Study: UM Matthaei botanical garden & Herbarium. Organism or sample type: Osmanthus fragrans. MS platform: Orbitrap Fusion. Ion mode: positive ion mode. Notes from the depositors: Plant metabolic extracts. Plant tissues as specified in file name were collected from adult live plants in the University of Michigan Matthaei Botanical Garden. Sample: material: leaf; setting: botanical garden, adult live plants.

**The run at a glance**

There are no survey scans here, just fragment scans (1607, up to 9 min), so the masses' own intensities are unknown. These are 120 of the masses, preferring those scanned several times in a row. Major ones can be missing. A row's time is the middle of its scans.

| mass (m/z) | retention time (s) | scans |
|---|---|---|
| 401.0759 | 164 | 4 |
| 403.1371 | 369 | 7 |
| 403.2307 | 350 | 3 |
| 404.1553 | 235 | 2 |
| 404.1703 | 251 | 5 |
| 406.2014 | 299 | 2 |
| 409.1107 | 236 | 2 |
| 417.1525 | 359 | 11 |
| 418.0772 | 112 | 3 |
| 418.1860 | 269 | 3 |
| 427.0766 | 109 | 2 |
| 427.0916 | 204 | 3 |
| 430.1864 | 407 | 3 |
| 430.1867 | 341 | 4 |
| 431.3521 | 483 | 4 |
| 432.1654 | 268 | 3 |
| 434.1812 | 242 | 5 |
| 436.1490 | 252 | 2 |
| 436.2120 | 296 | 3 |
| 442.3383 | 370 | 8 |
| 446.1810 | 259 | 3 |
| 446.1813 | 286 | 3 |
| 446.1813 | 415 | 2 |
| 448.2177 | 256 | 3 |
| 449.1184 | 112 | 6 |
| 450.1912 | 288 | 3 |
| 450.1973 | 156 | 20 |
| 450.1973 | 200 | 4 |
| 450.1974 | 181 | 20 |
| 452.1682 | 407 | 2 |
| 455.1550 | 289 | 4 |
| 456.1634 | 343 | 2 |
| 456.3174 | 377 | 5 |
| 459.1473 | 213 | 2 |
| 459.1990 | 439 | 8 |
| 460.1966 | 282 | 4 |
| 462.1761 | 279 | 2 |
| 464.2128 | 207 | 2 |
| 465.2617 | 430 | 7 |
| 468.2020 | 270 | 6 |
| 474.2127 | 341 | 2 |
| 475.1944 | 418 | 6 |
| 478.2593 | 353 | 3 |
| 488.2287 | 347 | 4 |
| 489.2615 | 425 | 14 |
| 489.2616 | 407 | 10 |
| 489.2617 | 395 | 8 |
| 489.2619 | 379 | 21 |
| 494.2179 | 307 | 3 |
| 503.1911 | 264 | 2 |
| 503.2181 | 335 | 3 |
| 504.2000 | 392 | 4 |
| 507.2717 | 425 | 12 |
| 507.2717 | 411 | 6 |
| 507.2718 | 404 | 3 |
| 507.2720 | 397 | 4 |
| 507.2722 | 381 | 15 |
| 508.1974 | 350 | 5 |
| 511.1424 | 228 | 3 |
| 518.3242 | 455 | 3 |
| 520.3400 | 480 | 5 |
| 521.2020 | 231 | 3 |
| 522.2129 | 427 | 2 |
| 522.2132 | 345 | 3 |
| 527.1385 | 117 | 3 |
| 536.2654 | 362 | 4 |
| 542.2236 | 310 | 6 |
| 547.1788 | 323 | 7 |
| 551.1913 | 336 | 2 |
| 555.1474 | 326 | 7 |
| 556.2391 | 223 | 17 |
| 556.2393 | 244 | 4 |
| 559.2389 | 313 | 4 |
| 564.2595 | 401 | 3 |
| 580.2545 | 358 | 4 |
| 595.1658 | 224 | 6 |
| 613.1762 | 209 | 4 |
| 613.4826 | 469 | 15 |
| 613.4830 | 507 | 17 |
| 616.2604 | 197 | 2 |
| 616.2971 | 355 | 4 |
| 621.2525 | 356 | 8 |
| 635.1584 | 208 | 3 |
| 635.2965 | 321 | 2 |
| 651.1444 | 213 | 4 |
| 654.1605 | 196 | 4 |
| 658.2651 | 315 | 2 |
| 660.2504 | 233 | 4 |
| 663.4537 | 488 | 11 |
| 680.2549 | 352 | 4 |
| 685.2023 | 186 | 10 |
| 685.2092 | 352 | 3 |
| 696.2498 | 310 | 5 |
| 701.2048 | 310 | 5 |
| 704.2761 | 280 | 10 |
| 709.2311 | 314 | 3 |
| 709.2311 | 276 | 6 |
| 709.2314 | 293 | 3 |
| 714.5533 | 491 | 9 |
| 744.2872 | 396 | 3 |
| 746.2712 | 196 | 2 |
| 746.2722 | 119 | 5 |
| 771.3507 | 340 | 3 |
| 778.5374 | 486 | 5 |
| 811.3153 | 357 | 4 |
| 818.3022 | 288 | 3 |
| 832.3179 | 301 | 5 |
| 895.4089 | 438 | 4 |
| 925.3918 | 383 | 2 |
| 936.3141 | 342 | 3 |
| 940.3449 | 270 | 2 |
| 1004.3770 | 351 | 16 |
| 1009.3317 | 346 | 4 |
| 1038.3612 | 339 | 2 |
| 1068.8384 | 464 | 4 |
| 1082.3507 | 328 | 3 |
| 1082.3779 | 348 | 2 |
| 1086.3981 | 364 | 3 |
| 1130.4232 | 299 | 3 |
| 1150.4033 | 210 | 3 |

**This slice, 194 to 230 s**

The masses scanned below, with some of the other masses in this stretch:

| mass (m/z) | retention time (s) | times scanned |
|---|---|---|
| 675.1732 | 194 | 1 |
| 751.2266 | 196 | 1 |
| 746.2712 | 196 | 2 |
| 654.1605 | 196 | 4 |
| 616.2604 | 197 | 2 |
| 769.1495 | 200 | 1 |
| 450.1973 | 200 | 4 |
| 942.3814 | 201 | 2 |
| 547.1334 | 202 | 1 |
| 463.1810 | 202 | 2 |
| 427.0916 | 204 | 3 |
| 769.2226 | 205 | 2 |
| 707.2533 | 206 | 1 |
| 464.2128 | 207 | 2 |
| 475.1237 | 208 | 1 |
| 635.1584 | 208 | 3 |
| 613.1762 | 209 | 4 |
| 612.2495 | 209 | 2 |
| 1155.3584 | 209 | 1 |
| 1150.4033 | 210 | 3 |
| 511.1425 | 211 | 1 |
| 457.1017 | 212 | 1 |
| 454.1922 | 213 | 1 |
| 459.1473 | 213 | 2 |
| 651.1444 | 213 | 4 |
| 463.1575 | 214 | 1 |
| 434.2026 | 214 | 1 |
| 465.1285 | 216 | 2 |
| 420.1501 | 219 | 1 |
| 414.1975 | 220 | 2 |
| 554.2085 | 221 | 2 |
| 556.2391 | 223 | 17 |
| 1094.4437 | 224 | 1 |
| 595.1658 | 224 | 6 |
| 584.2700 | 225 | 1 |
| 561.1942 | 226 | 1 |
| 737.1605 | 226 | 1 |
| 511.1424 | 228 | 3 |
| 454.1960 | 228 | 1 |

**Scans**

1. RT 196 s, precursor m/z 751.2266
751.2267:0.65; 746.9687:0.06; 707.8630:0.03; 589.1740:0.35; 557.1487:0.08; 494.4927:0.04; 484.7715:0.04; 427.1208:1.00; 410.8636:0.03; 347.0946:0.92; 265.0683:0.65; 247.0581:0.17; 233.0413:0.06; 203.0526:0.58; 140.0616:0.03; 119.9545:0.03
Likely formula C29H44O21 ([M+Na]+, ion C29H44NaO21+). Class: Prenol lipids.
Peak formulas, by exact mass: 751.2267 C29H44NaO21+ precursor | 589.1740 C23H34NaO16+ (loss of C6H10O5) | 557.1487 C22H30NaO15+ (loss of C7H14O6) | 427.1208 C17H24NaO11+ | 347.0946 C12H20NaO10+ | 265.0683 C11H14NaO6+ | 247.0581 C11H12NaO5+ | 233.0413 C10H10NaO5+ | 203.0526 C6H12NaO6+

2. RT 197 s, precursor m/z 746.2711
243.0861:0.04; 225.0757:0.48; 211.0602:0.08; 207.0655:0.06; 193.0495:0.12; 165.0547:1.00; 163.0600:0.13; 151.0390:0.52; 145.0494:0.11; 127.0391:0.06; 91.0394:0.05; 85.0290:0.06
Elutes with scan 1, and together they fit one molecule, C29H44O21, as [M+Na]+ there and [M+NH4]+ here. The ion is then C29H48NO21+.
Peak formulas, by exact mass: 225.0757 C11H13O5+ | 211.0602 C10H11O5+ | 207.0655 C11H11O4+ | 193.0495 C10H9O4+ | 165.0547 C9H9O3+ | 163.0600 C6H11O5+ | 151.0390 C8H7O3+ | 145.0494 C6H9O4+ | 127.0391 C6H7O3+ | 91.0394 C3H7O3+ | 85.0290 C4H5O2+

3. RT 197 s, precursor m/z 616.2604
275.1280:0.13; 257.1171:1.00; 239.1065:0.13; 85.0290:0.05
Likely formula C28H38O14 ([M+NH4]+, ion C28H42NO14+).
Peak formulas, by exact mass: 275.1280 C16H19O4+ | 257.1171 C16H17O3+ | 239.1065 C16H15O2+ | 85.0290 C4H5O2+
Candidates for C28H38O14 [M+NH4]+, with the chance of each: COc1cccc2c(OC3OC(COC4OC(CO)C(O)C(O)C4O)C(O)C(O)C3O)c3c(c(O)c12)C(C)OC(C)C3 0.31 | none of these 0.69

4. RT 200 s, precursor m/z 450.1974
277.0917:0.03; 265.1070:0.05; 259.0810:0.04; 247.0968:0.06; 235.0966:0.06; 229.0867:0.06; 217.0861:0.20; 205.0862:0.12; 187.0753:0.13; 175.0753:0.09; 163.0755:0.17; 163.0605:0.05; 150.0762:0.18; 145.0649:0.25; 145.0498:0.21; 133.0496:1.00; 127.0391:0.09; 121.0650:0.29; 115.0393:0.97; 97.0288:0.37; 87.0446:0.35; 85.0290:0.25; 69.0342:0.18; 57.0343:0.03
[M+NH4]+ of C19H28O11: osmanthuside H, OCC1(O)COC(OCC2OC(OCCc3ccc(O)cc3)C(O)C(O)C2O)C1O, or an isomer much like it. Class: Phenols.
Peak formulas, by exact mass: 259.0810 C11H15O7+ (loss of C8H17NO4) | 247.0968 C14H15O4+ | 235.0966 C13H15O4+ | 229.0867 C14H13O3+ | 217.0861 C13H13O3+ | 205.0862 C12H13O3+ | 187.0753 C12H11O2+ | 175.0753 C11H11O2+ | 163.0755 C10H11O2+ | 163.0605 C6H11O5+ | 150.0762 C5H12NO4+ | 145.0649 C10H9O+ | 145.0498 C6H9O4+ | 133.0496 C5H9O4+ | 127.0391 C6H7O3+ | 121.0650 C8H9O+ | 115.0393 C5H7O3+ | 97.0288 C5H5O2+ | 87.0446 C4H7O2+ | 85.0290 C4H5O2+ | 69.0342 C4H5O+

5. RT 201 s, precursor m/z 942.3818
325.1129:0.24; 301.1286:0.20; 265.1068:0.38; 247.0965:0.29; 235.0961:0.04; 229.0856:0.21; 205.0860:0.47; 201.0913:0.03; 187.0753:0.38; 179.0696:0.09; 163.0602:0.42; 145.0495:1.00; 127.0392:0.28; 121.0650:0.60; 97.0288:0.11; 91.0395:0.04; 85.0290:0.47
Composition C40H64NO24+; not identified further. Another ion of the same compound would help confirm this.
Peak formulas, by exact mass: 325.1129 C12H21O10+ | 301.1286 C14H21O7+ | 265.1068 C14H17O5+ | 247.0965 C14H15O4+ | 229.0856 C14H13O3+ | 205.0860 C12H13O3+ | 187.0753 C12H11O2+ | 179.0696 C10H11O3+ | 163.0602 C6H11O5+ | 145.0495 C6H9O4+ | 127.0392 C6H7O3+ | 121.0650 C8H9O+ | 97.0288 C5H5O2+ | 91.0395 C3H7O3+ | 85.0290 C4H5O2+

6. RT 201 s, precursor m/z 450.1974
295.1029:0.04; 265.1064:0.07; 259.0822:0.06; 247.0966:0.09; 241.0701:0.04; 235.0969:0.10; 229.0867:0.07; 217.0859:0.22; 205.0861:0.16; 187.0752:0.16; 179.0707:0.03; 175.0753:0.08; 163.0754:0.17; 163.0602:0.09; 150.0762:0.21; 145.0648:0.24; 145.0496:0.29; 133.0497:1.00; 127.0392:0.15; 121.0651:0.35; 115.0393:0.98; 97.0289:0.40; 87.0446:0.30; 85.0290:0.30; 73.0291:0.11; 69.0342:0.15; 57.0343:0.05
Composition C19H32NO11+; not identified further. Class: Phenols.
Peak formulas, by exact mass: 295.1029 C11H19O9+ (loss of C8H13NO2) | 259.0822 C11H15O7+ (loss of C8H17NO4) | 247.0966 C14H15O4+ | 235.0969 C13H15O4+ | 229.0867 C14H13O3+ | 217.0859 C13H13O3+ | 205.0861 C12H13O3+ | 187.0752 C12H11O2+ | 175.0753 C11H11O2+ | 163.0754 C10H11O2+ | 163.0602 C6H11O5+ | 150.0762 C5H12NO4+ | 145.0648 C10H9O+ | 145.0496 C6H9O4+ | 133.0497 C5H9O4+ | 127.0392 C6H7O3+ | 121.0651 C8H9O+ | 115.0393 C5H7O3+ | 97.0289 C5H5O2+ | 87.0446 C4H7O2+ | 85.0290 C4H5O2+ | 73.0291 C3H5O2+ | 69.0342 C4H5O+ | 57.0343 C3H5O+

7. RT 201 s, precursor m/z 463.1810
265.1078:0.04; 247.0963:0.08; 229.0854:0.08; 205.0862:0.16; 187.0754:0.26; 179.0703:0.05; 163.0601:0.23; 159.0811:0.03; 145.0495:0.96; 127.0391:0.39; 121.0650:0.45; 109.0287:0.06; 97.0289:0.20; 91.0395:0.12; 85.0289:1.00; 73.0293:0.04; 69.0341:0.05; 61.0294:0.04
Likely formula C20H30O12 ([M+H]+, ion C20H31O12+).
Peak formulas, by exact mass: 265.1078 C14H17O5+ (loss of C6H14O7) | 247.0963 C14H15O4+ | 229.0854 C14H13O3+ | 205.0862 C12H13O3+ | 187.0754 C12H11O2+ | 179.0703 C10H11O3+ | 163.0601 C6H11O5+ | 145.0495 C6H9O4+ | 127.0391 C6H7O3+ | 121.0650 C8H9O+ | 109.0287 C6H5O2+ | 97.0289 C5H5O2+ | 91.0395 C3H7O3+ | 85.0289 C4H5O2+ | 69.0341 C4H5O+ | 61.0294 C2H5O2+

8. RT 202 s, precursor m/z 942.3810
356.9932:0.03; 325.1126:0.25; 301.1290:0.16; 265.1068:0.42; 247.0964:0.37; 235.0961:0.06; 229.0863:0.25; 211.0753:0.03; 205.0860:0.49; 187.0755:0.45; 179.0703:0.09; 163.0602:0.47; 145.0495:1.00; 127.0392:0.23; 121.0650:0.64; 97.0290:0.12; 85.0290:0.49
Elutes with scan 7, and the two masses fit one molecule, C20H30O12, as [M+H]+ there and [2M+NH4]+ here. So this ion is probably C40H64NO24+.
Peak formulas, by exact mass: 325.1126 C12H21O10+ | 301.1290 C14H21O7+ | 265.1068 C14H17O5+ | 247.0964 C14H15O4+ | 235.0961 C13H15O4+ | 229.0863 C14H13O3+ | 205.0860 C12H13O3+ | 187.0755 C12H11O2+ | 179.0703 C10H11O3+ | 163.0602 C6H11O5+ | 145.0495 C6H9O4+ | 127.0392 C6H7O3+ | 121.0650 C8H9O+ | 97.0290 C5H5O2+ | 85.0290 C4H5O2+

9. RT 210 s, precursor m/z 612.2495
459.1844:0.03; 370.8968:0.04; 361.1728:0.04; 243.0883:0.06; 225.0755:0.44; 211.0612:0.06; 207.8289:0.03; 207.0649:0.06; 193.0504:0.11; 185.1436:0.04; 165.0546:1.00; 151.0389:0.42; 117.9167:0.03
Likely formula C25H38O16 ([M+NH4]+, ion C25H42NO16+).
Peak formulas, by exact mass: 225.0755 C11H13O5+ | 211.0612 C10H11O5+ | 207.0649 C11H11O4+ | 193.0504 C10H9O4+ | 165.0546 C9H9O3+ | 151.0389 C8H7O3+
Candidates for C25H38O16 [M+NH4]+, with the chance of each: C=CC1C(OC2OC(CO)C(O)C(O)C2O)OC=C(C(=O)OC)C1CC(=O)OCC1OC(OCC)C(O)C(O)C1O (in silico) 0.10 | none of these 0.90

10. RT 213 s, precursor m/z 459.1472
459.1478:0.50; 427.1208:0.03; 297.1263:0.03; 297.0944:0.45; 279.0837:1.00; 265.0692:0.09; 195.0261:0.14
Likely formula C18H28O12 ([M+Na]+, ion C18H28NaO12+). Class: Prenol lipids.
Peak formulas, by exact mass: 459.1478 C18H28NaO12+ precursor | 297.0944 C12H18NaO7+ (loss of C6H10O5) | 279.0837 C12H16NaO6+ (loss of C6H12O6) | 265.0692 C11H14NaO6+ (loss of C7H14O6) | 195.0261 C7H8NaO5+

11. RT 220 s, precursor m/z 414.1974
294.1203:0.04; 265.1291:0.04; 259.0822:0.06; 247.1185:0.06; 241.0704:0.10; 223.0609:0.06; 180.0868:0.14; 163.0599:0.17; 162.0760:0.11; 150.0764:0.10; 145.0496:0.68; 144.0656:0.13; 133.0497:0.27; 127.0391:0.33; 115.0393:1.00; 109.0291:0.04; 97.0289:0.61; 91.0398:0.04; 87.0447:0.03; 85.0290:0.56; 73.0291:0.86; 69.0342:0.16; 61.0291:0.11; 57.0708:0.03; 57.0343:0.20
Likely formula C16H28O11 ([M+NH4]+, ion C16H32NO11+). Class: Fatty Acyls.
Peak formulas, by exact mass: 247.1185 C11H19O6+ (loss of C5H13NO5) | 223.0609 C11H11O5+ | 180.0868 C6H14NO5+ | 163.0599 C6H11O5+ | 162.0760 C6H12NO4+ | 150.0764 C5H12NO4+ | 145.0496 C6H9O4+ | 133.0497 C5H9O4+ | 127.0391 C6H7O3+ | 115.0393 C5H7O3+ | 97.0289 C5H5O2+ | 85.0290 C4H5O2+ | 73.0291 C3H5O2+ | 69.0342 C4H5O+ | 61.0291 C2H5O2+ | 57.0343 C3H5O+
Candidates for C16H28O11 [M+NH4]+, with the chance of each: CC(C)CC(=O)OC1OC(COC2OCC(O)C(O)C2O)C(O)C(O)C1O (in silico) 0.13 | CCC(C)C(=O)OC1OC(COC2OCC(O)C(O)C2O)C(O)C(O)C1O 0.06 | none of these 0.81

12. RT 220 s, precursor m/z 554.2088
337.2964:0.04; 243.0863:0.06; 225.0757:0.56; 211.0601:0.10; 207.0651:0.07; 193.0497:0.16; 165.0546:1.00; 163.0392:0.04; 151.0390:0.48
Composition C22H36NO15+; not identified further. Class: Prenol lipids.
Peak formulas, by exact mass: 243.0863 C11H15O6+ | 225.0757 C11H13O5+ | 211.0601 C10H11O5+ | 207.0651 C11H11O4+ | 193.0497 C10H9O4+ | 165.0546 C9H9O3+ | 163.0392 C9H7O3+ | 151.0390 C8H7O3+

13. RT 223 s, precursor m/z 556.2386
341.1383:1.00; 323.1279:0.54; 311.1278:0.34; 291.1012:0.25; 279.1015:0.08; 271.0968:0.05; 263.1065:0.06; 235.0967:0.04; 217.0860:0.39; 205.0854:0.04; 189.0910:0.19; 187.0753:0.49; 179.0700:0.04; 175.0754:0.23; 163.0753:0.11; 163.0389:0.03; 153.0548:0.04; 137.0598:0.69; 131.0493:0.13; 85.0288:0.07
Composition C26H38NO12+; not identified further. Class: Lignan glycosides.
Peak formulas, by exact mass: 291.1012 C19H15O3+ | 279.1015 C18H15O3+ | 271.0968 C16H15O4+ | 263.1065 C18H15O2+ | 217.0860 C13H13O3+ | 205.0854 C12H13O3+ | 189.0910 C12H13O2+ | 187.0753 C12H11O2+ | 175.0754 C11H11O2+ | 163.0753 C10H11O2+ | 137.0598 C8H9O2+ | 131.0493 C9H7O+ | 85.0288 C4H5O2+

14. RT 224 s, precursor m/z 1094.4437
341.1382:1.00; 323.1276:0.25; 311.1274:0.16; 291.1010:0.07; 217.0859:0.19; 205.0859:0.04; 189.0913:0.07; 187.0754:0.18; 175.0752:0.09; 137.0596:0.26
Likely formula C26H34O12 ([2M+NH4]+, ion C52H72NO24+). Another ion of the same compound would help confirm this.
Peak formulas, by exact mass: 341.1382 C20H21O5+ | 323.1276 C20H19O4+ | 311.1274 C19H19O4+ | 291.1010 C19H15O3+ | 217.0859 C13H13O3+ | 189.0913 C12H13O2+ | 187.0754 C12H11O2+ | 175.0752 C11H11O2+ | 137.0596 C8H9O2+

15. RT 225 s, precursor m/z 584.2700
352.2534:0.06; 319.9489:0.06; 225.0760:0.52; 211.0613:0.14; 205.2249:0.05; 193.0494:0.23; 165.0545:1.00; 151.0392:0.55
Tentative composition C28H42NO12+.
Peak formulas, by exact mass: 225.0760 C11H13O5+ | 193.0494 C10H9O4+ | 165.0545 C9H9O3+ | 151.0392 C8H7O3+

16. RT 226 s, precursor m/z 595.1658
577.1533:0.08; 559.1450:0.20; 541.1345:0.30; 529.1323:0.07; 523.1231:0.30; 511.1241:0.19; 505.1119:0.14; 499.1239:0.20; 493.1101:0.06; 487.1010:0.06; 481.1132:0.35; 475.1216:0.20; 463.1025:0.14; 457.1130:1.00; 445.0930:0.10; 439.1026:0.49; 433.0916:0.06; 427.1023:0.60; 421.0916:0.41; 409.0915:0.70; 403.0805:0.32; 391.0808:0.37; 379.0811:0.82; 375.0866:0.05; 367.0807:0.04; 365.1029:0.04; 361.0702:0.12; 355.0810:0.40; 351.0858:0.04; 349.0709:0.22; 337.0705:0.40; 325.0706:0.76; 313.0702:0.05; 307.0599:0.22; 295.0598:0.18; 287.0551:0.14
C27H30O15, seen as [M+H]+. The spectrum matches Vicenin 2, O=c1cc(-c2ccc(O)cc2)oc2c(C3OC(CO)C(O)C(O)C3O)c(O)c(C3OC(CO)C(O)C(O)C3O)c(O)c12 (MSI level 2). Class: Phenylpropanoids and polyketides > Flavonoids.
Peak formulas, by exact mass: 559.1450 C27H27O13+ (loss of 2 H2O) | 541.1345 C27H25O12+ (loss of 3 H2O) | 523.1231 C27H23O11+ | 511.1241 C26H23O11+ | 505.1119 C27H21O10+ | 499.1239 C25H23O11+ | 481.1132 C25H21O10+ | 463.1025 C25H19O9+ | 457.1130 C23H21O10+ (loss of C4H10O5) | 445.0930 C25H17O8+ | 433.0916 C24H17O8+ | 427.1023 C22H19O9+ (loss of C5H12O6) | 367.0807 C20H15O7+ | 365.1029 C21H17O6+ | 355.0810 C19H15O7+ | 337.0705 C19H13O6+ | 325.0706 C18H13O6+ | 313.0702 C17H13O6+ | 307.0599 C18H11O5+ | 295.0598 C17H11O5+ | 287.0551 C15H11O6+

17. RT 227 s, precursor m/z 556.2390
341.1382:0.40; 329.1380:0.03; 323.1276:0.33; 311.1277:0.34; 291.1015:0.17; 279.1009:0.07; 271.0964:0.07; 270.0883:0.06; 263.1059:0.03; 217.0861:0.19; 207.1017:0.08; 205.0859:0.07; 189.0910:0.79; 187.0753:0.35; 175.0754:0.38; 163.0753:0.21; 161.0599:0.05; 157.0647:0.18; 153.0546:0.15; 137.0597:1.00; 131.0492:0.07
Comes out with scan 14, and the two masses fit one molecule, C26H34O12, as [2M+NH4]+ there and [M+NH4]+ here. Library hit: COc1cc(C(O)C2COC(c3ccc(OC4OC(CO)C(O)C(O)C4O)c(OC)c3)C2CO)ccc1O; C26H34O12; [M+NH4]+. No standard was run, so an isomer is possible. Class: Lignans, neolignans and related compounds > Lignan glycosides.
Peak formulas, by exact mass: 291.1015 C19H15O3+ | 279.1009 C18H15O3+ | 271.0964 C16H15O4+ | 217.0861 C13H13O3+ | 207.1017 C12H15O3+ | 205.0859 C12H13O3+ | 189.0910 C12H13O2+ | 187.0753 C12H11O2+ | 175.0754 C11H11O2+ | 163.0753 C10H11O2+ | 157.0647 C11H9O+ | 153.0546 C8H9O3+ | 137.0597 C8H9O2+

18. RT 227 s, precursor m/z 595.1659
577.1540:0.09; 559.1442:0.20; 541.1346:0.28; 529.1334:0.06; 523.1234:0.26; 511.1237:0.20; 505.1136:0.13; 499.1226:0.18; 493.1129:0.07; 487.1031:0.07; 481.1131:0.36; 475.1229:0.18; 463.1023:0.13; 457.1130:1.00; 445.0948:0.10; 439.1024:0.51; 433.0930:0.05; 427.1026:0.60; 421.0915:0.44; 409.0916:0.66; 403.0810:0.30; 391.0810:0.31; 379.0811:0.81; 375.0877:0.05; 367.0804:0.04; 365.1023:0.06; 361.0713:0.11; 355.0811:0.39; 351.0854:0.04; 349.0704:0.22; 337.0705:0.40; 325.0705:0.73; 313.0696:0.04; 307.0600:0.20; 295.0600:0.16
[M+H]+, C27H30O15, O=c1cc(-c2ccc(O)cc2)oc2c(C3OC(CO)C(O)C(O)C3O)c(O)c(C3OC(CO)C(O)C(O)C3O)c(O)c12, Vicenin 2 [level 2]. Class: Flavonoids.
Peak formulas, by exact mass: 559.1442 C27H27O13+ (loss of 2 H2O) | 541.1346 C27H25O12+ (loss of 3 H2O) | 523.1234 C27H23O11+ | 511.1237 C26H23O11+ | 505.1136 C27H21O10+ | 499.1226 C25H23O11+ | 493.1129 C26H21O10+ | 481.1131 C25H21O10+ | 463.1023 C25H19O9+ | 457.1130 C23H21O10+ (loss of C4H10O5) | 433.0930 C24H17O8+ | 427.1026 C22H19O9+ (loss of C5H12O6) | 367.0804 C20H15O7+ | 365.1023 C21H17O6+ | 355.0811 C19H15O7+ | 337.0705 C19H13O6+ | 325.0705 C18H13O6+ | 307.0600 C18H11O5+ | 295.0600 C17H11O5+

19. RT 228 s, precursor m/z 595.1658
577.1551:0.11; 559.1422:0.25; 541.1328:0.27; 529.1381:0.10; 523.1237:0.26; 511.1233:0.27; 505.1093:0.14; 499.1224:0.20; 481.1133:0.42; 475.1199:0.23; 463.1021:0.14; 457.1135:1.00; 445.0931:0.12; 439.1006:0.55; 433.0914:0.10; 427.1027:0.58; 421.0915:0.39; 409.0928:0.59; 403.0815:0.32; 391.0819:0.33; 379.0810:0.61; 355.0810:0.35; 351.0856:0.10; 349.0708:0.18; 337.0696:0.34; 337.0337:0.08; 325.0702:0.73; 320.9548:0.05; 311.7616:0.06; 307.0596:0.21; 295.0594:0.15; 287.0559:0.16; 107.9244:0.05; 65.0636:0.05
Putatively Vicenin 2 (C27H30O15, [M+H]+): O=c1cc(-c2ccc(O)cc2)oc2c(C3OC(CO)C(O)C(O)C3O)c(O)c(C3OC(CO)C(O)C(O)C3O)c(O)c12. (Phenylpropanoids and polyketides > Flavonoids).
Peak formulas, by exact mass: 541.1328 C27H25O12+ (loss of 3 H2O) | 523.1237 C27H23O11+ | 511.1233 C26H23O11+ | 499.1224 C25H23O11+ | 481.1133 C25H21O10+ | 463.1021 C25H19O9+ | 457.1135 C23H21O10+ (loss of C4H10O5) | 445.0931 C25H17O8+ | 433.0914 C24H17O8+ | 427.1027 C22H19O9+ (loss of C5H12O6) | 355.0810 C19H15O7+ | 325.0702 C18H13O6+ | 307.0596 C18H11O5+ | 295.0594 C17H11O5+ | 287.0559 C15H11O6+

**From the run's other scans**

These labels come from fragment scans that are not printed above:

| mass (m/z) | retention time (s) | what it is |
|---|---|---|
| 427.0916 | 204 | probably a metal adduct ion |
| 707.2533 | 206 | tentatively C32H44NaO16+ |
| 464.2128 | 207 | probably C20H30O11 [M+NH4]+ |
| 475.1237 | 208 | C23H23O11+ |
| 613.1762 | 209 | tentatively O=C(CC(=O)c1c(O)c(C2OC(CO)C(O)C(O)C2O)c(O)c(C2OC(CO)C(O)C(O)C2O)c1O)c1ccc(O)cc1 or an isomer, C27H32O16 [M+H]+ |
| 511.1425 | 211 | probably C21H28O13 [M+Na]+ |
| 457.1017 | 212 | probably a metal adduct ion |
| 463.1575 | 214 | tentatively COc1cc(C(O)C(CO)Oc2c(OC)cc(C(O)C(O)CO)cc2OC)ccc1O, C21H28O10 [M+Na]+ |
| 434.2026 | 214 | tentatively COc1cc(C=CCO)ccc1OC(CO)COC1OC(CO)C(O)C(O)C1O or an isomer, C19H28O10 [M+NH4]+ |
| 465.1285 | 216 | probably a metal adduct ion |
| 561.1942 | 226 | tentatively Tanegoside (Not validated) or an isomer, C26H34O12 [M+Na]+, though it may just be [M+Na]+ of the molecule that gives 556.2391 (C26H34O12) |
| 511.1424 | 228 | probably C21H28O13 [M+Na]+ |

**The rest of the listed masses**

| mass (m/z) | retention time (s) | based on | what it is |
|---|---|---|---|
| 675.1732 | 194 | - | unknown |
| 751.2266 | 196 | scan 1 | probably C29H44O21 [M+Na]+ |
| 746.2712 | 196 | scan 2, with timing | probably [M+NH4]+ of the molecule that gives 751.2266 (C29H44O21) |
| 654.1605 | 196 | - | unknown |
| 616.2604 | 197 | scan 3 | probably C28H38O14 [M+NH4]+ |
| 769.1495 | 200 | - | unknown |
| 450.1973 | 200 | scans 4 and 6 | osmanthuside H or an isomer, C19H28O11 [M+NH4]+ |
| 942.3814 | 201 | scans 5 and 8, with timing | probably [2M+NH4]+ of the molecule that gives 463.1810 (C20H30O12) |
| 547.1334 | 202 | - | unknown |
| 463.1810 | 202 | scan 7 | probably C20H30O12 [M+H]+ |
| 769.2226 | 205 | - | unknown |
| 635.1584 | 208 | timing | probably [M+Na]+ of the molecule that gives 613.1762 (C27H32O16) |
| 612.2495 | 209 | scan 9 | probably C25H38O16 [M+NH4]+ |
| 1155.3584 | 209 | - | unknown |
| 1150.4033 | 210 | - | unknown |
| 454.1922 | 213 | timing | probably [M+NH4]+ of the molecule that gives 459.1473 (C18H28O12) |
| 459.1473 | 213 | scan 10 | probably C18H28O12 [M+Na]+ |
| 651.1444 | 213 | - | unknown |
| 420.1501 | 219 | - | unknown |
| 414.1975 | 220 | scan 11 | probably C16H28O11 [M+NH4]+ |
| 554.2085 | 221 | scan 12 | C22H36NO15+ |
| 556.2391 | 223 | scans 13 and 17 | putatively COc1cc(C(O)C2COC(c3ccc(OC4OC(CO)C(O)C(O)C4O)c(OC)c3)C2CO)ccc1O or an isomer, C26H34O12 [M+NH4]+ |
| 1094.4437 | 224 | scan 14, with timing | probably [2M+NH4]+ of the molecule that gives 556.2391 (C26H34O12) |
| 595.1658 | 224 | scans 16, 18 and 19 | putatively Vicenin 2, C27H30O15 [M+H]+ |
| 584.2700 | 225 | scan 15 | tentatively C28H42NO12+ |
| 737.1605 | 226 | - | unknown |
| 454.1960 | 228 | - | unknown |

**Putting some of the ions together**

- At 196 s, 2 masses probably come from one molecule, C29H44O21: 751.2266 [M+Na]+ and 746.2712 [M+NH4]+.
- At 202 s, 2 masses probably come from one molecule, C20H30O12: 463.1810 [M+H]+ and 942.3814 [2M+NH4]+.
- At 209 s, 2 masses probably come from one molecule, tentatively O=C(CC(=O)c1c(O)c(C2OC(CO)C(O)C(O)C2O)c(O)c(C2OC(CO)C(O)C(O)C2O)c1O)c1ccc(O)cc1 or an isomer (C27H32O16): 613.1762 [M+H]+ and 635.1584 [M+Na]+.
- At 213 s, 2 masses probably come from one molecule, C18H28O12: 459.1473 [M+Na]+ and 454.1922 [M+NH4]+.
- At 223 s, 2 masses probably come from one molecule, putatively COc1cc(C(O)C2COC(c3ccc(OC4OC(CO)C(O)C(O)C4O)c(OC)c3)C2CO)ccc1O or an isomer (C26H34O12): 556.2391 [M+NH4]+ and 1094.4437 [2M+NH4]+.